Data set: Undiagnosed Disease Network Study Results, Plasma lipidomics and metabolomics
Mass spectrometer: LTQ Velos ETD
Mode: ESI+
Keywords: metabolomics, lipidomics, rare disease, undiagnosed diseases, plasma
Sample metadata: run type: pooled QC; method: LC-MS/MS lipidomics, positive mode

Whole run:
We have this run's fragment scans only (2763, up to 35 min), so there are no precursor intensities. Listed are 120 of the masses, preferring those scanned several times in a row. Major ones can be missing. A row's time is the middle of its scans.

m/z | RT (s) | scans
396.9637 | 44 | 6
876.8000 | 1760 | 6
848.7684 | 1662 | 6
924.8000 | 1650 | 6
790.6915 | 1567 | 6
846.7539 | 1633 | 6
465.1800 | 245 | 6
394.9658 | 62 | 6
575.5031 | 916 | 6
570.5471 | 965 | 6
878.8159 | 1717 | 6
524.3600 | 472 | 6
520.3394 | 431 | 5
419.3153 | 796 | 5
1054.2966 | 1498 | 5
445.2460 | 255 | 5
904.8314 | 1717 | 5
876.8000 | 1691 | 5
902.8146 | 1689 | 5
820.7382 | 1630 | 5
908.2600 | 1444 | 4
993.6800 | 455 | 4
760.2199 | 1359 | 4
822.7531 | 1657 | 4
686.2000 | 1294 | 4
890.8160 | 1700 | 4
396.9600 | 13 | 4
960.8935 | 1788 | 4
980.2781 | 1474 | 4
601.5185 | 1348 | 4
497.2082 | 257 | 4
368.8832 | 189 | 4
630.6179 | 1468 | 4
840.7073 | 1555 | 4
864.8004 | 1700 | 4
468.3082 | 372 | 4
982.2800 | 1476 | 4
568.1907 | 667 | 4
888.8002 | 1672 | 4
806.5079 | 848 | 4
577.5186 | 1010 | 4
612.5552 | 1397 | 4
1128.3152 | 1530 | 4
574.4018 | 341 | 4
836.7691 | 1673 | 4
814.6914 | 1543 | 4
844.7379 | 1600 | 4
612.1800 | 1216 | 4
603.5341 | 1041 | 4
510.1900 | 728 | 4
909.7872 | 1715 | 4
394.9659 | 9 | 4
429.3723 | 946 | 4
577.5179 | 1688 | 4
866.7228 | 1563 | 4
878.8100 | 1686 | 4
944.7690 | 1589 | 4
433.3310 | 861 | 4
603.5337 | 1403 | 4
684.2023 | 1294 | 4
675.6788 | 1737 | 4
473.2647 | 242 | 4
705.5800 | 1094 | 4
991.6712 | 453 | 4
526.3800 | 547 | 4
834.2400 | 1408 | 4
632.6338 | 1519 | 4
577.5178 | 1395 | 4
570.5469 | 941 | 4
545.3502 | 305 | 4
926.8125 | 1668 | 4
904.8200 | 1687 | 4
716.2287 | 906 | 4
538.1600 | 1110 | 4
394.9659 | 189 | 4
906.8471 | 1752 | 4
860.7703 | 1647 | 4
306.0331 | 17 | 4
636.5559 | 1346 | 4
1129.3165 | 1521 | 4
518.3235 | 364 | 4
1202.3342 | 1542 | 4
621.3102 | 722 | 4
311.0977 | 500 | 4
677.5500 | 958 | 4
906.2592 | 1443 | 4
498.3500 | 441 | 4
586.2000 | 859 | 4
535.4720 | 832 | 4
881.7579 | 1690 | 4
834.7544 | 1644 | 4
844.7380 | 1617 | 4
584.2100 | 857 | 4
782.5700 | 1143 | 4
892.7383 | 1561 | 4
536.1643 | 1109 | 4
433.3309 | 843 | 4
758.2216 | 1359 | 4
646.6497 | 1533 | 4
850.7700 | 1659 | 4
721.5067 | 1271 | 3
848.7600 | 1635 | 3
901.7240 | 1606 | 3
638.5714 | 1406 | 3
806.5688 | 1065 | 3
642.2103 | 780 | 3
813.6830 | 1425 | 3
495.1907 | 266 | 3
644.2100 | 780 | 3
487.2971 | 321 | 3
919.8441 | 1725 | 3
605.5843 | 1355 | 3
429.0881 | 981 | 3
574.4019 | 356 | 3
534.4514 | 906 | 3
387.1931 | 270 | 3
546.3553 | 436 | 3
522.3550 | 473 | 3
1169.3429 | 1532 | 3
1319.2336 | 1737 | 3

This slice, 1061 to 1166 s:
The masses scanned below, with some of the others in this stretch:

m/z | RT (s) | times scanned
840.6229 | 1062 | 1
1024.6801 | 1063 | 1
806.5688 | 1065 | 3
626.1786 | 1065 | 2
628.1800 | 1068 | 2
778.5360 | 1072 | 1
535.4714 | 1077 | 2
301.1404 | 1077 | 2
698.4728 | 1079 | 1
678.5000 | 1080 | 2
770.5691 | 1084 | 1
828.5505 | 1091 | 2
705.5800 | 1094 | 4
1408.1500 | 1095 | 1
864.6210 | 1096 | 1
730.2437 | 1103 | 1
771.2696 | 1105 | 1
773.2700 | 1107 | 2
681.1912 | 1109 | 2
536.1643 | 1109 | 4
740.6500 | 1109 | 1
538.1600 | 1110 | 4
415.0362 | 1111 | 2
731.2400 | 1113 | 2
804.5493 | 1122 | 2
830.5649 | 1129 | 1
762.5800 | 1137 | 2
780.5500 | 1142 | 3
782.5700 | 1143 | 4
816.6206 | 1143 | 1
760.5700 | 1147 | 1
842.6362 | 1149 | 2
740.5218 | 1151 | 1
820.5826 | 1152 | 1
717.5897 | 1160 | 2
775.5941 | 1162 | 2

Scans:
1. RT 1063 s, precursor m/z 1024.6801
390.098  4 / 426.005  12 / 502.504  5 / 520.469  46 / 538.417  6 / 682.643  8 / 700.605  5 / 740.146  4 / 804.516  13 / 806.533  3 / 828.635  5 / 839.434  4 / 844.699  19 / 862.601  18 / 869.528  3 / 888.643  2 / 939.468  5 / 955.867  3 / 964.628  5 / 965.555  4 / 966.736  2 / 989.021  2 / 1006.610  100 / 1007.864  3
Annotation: Tentative composition C52H98NO18+. A better scan would help confirm this. Much of the strong signal is not assigned to this ion.

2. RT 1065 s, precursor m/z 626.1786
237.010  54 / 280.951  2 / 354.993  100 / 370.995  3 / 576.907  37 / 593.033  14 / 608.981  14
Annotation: Likely siloxane background ion. A better scan would help confirm this. (p = 0.93)

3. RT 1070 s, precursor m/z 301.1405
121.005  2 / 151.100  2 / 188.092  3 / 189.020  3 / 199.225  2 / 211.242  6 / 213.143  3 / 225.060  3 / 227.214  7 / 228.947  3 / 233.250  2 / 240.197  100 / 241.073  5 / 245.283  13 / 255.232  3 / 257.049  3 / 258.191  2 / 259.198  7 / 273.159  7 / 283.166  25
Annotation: Tentative composition C16H22NaO4+. A better scan would help confirm this. Much of the strong signal is not assigned to this ion.

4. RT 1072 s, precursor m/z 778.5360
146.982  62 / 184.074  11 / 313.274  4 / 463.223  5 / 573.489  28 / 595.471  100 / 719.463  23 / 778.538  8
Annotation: Tentative composition C42H78NNaO8P+. (p = 0.51).
Peak assignments: m/z 146.982 C2H5NaO4P+; m/z 463.223 C23H37NaO6P+; m/z 573.489 C37H65O4+; m/z 719.463 C39H69NaO8P+ (loss of C3H9N); m/z 778.538 precursor

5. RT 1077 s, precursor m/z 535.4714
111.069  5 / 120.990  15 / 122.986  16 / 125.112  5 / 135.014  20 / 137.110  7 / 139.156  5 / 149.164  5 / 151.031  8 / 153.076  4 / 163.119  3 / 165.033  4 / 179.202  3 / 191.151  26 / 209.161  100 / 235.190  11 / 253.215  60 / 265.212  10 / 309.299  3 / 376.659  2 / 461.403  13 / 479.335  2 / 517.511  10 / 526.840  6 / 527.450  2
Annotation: Tentative composition C34H63O4+. Much of the strong signal is not assigned to this ion.

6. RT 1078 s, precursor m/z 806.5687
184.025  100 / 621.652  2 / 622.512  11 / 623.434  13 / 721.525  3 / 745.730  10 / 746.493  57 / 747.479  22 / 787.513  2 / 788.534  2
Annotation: Likely formula C46H80NO8P ([M+H]+, ion C46H81NO8P+). (p = 0.88).
Peak assignments: m/z 184.025 C7H6NO5+; m/z 623.434 C35H62NO6P+•

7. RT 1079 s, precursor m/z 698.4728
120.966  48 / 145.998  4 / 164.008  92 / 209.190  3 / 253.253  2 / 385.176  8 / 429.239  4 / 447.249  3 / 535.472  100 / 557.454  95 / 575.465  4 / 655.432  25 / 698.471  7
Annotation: Likely formula C36H70NO8P ([M+Na]+, ion C36H70NNaO8P+). (p = 0.99).
Peak assignments: m/z 145.998 C2H6NNaO3P+; m/z 164.008 C2H8NNaO4P+; m/z 385.176 C17H31NaO6P+; m/z 535.472 C34H63O4+; m/z 557.454 C34H62NaO4+; m/z 655.432 C34H65NaO8P+ (loss of C2H5N); m/z 698.471 precursor

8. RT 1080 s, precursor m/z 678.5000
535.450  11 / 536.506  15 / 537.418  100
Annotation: Likely inorganic or metal-containing ion. A better scan would help confirm this. (p = 0.78)

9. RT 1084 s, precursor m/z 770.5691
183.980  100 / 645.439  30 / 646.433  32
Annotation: Tentative composition C43H81NO8P+. A better scan would help confirm this. (p = 0.77).
Peak assignments: m/z 645.439 C34H64NO8P+•

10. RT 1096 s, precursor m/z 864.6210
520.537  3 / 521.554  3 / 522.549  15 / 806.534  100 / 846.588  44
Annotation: Tentative composition C46H88NO13+. What was isolated is the M+2 isotope of that ion.

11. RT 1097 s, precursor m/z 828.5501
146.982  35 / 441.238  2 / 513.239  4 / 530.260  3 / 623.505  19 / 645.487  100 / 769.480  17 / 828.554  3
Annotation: Likely formula C46H80NO8P ([M+Na]+, ion C46H80NNaO8P+). (p = 0.98).
Peak assignments: m/z 146.982 C2H5NaO4P+; m/z 513.239 C27H39NaO6P+; m/z 623.505 C41H67O4+; m/z 769.480 C43H71NaO8P+ (loss of C3H9N); m/z 828.554 precursor

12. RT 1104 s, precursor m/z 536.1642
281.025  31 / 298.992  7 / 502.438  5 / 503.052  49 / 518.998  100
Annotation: Likely siloxane background ion. A better scan would help confirm this. (p = 0.93)

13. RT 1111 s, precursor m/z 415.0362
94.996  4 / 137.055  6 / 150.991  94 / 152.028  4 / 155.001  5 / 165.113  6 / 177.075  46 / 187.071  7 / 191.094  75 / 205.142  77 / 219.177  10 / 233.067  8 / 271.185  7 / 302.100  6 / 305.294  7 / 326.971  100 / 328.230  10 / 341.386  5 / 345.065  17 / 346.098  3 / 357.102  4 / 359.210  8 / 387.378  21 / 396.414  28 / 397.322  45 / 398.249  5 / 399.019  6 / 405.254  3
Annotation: Likely inorganic or metal-containing ion. A better scan would help confirm this. (p = 0.78)

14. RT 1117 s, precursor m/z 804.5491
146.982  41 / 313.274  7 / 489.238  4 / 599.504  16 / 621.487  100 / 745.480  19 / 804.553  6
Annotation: Likely formula C44H80NO8P ([M+Na]+, ion C44H80NNaO8P+). (p = 0.95).
Peak assignments: m/z 146.982 C2H5NaO4P+; m/z 313.274 C19H37O3+; m/z 489.238 C25H39NaO6P+; m/z 599.504 C39H67O4+; m/z 745.480 C41H71NaO8P+ (loss of C3H9N); m/z 804.553 precursor

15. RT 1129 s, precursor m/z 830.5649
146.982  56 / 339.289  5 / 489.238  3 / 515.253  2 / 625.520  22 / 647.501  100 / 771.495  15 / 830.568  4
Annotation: Likely formula C46H82NO8P ([M+Na]+, ion C46H82NNaO8P+). (p = 0.78).
Peak assignments: m/z 146.982 C2H5NaO4P+; m/z 339.289 C21H39O3+; m/z 771.495 C43H73NaO8P+ (loss of C3H9N); m/z 830.568 precursor

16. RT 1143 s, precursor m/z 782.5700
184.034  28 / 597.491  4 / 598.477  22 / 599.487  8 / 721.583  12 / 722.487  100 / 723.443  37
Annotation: Tentative composition C44H81NO8P+. A better scan would help confirm this. (p = 0.78).
Peak assignments: m/z 598.477 C42H62O2+•; m/z 722.487 C41H71O8P+•

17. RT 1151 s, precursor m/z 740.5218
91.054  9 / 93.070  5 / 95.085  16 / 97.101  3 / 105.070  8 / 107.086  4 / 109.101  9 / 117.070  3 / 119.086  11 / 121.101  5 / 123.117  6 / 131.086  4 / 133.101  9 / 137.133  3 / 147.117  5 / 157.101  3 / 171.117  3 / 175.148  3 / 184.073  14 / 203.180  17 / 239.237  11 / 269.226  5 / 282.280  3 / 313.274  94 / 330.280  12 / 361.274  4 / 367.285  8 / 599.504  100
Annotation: Ion formula C41H75NO8P+; adduct and structure open. (p = 1.00).
Peak assignments: m/z 91.054 C7H7+; m/z 93.070 C7H9+; m/z 95.085 C7H11+; m/z 105.070 C8H9+; m/z 107.086 C8H11+; m/z 109.101 C8H13+; m/z 119.086 C9H11+; m/z 121.101 C9H13+; m/z 123.117 C9H15+; m/z 131.086 C10H11+; m/z 133.101 C10H13+; m/z 147.117 C11H15+; m/z 184.073 C5H15NO4P+; m/z 203.180 C15H23+; m/z 239.237 C16H31O+; m/z 269.226 C20H29+; m/z 313.274 C19H37O3+; m/z 330.280 C22H36NO+; m/z 367.285 C22H39O4+; m/z 599.504 C39H67O4+

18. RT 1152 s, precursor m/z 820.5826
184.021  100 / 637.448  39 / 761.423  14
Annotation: Tentative composition C47H83NO8P+. A better scan would help confirm this.

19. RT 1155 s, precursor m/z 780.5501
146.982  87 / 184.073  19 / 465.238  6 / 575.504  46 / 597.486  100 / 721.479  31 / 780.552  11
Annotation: Likely formula C42H80NO8P ([M+Na]+, ion C42H80NNaO8P+). (p = 0.83). Likely class: Glycerophospholipids.
Peak assignments: m/z 146.982 C2H5NaO4P+; m/z 465.238 C23H39NaO6P+; m/z 575.504 C37H67O4+; m/z 721.479 C39H71NaO8P+ (loss of C3H9N); m/z 780.552 precursor

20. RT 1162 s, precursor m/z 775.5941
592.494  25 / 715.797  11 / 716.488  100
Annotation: Tentative composition C42H84N2O8P+. A better scan would help confirm this. Much of the strong signal is not assigned to this ion.

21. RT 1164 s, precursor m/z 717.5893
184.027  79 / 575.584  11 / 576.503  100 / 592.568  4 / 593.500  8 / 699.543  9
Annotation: Probably SM 35:1;O2, C40H81N2O6P, as [M+H]+. A better scan would help confirm this. (p = 0.79).
Peak assignments: m/z 592.568 C38H74NO3+; m/z 593.500 C32H70N2O5P+

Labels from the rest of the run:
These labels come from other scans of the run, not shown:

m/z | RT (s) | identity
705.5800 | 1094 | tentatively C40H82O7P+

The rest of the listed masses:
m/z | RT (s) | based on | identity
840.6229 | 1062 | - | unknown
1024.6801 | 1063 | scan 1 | tentatively C52H98NO18+ (the spectrum may be mixed)
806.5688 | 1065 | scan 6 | probably C46H80NO8P [M+H]+
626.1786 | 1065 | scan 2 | probably a siloxane background ion
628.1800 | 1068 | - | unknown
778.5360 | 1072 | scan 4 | tentatively C42H78NNaO8P+
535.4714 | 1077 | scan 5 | tentatively C34H63O4+ (the spectrum may be mixed)
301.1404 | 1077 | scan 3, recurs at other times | tentatively C16H22NaO4+ (the spectrum may be mixed) (perhaps background, or a peak's tail)
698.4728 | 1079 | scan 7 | probably C36H70NO8P [M+Na]+
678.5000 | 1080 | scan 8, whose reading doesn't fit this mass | unknown
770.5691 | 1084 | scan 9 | tentatively C43H81NO8P+
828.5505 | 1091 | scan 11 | probably C46H80NO8P [M+Na]+
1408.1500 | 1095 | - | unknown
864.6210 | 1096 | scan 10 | perhaps an isotope peak of C46H88NO13+
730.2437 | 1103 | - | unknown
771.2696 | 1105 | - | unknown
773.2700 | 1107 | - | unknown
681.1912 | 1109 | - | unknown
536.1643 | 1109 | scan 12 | probably a siloxane background ion
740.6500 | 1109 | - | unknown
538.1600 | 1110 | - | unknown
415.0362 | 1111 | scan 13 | probably an inorganic or metal-containing ion
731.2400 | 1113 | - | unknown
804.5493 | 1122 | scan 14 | probably C44H80NO8P [M+Na]+
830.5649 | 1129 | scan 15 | probably C46H82NO8P [M+Na]+
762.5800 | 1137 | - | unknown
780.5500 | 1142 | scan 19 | probably C42H80NO8P [M+Na]+
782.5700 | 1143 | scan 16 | tentatively C44H81NO8P+
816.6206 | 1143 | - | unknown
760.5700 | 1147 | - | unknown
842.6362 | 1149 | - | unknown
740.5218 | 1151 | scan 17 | C41H75NO8P+
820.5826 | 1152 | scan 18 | tentatively C47H83NO8P+
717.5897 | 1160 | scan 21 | likely SM 35:1;O2, C40H81N2O6P [M+H]+
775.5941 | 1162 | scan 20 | tentatively C42H84N2O8P+ (the spectrum may be mixed)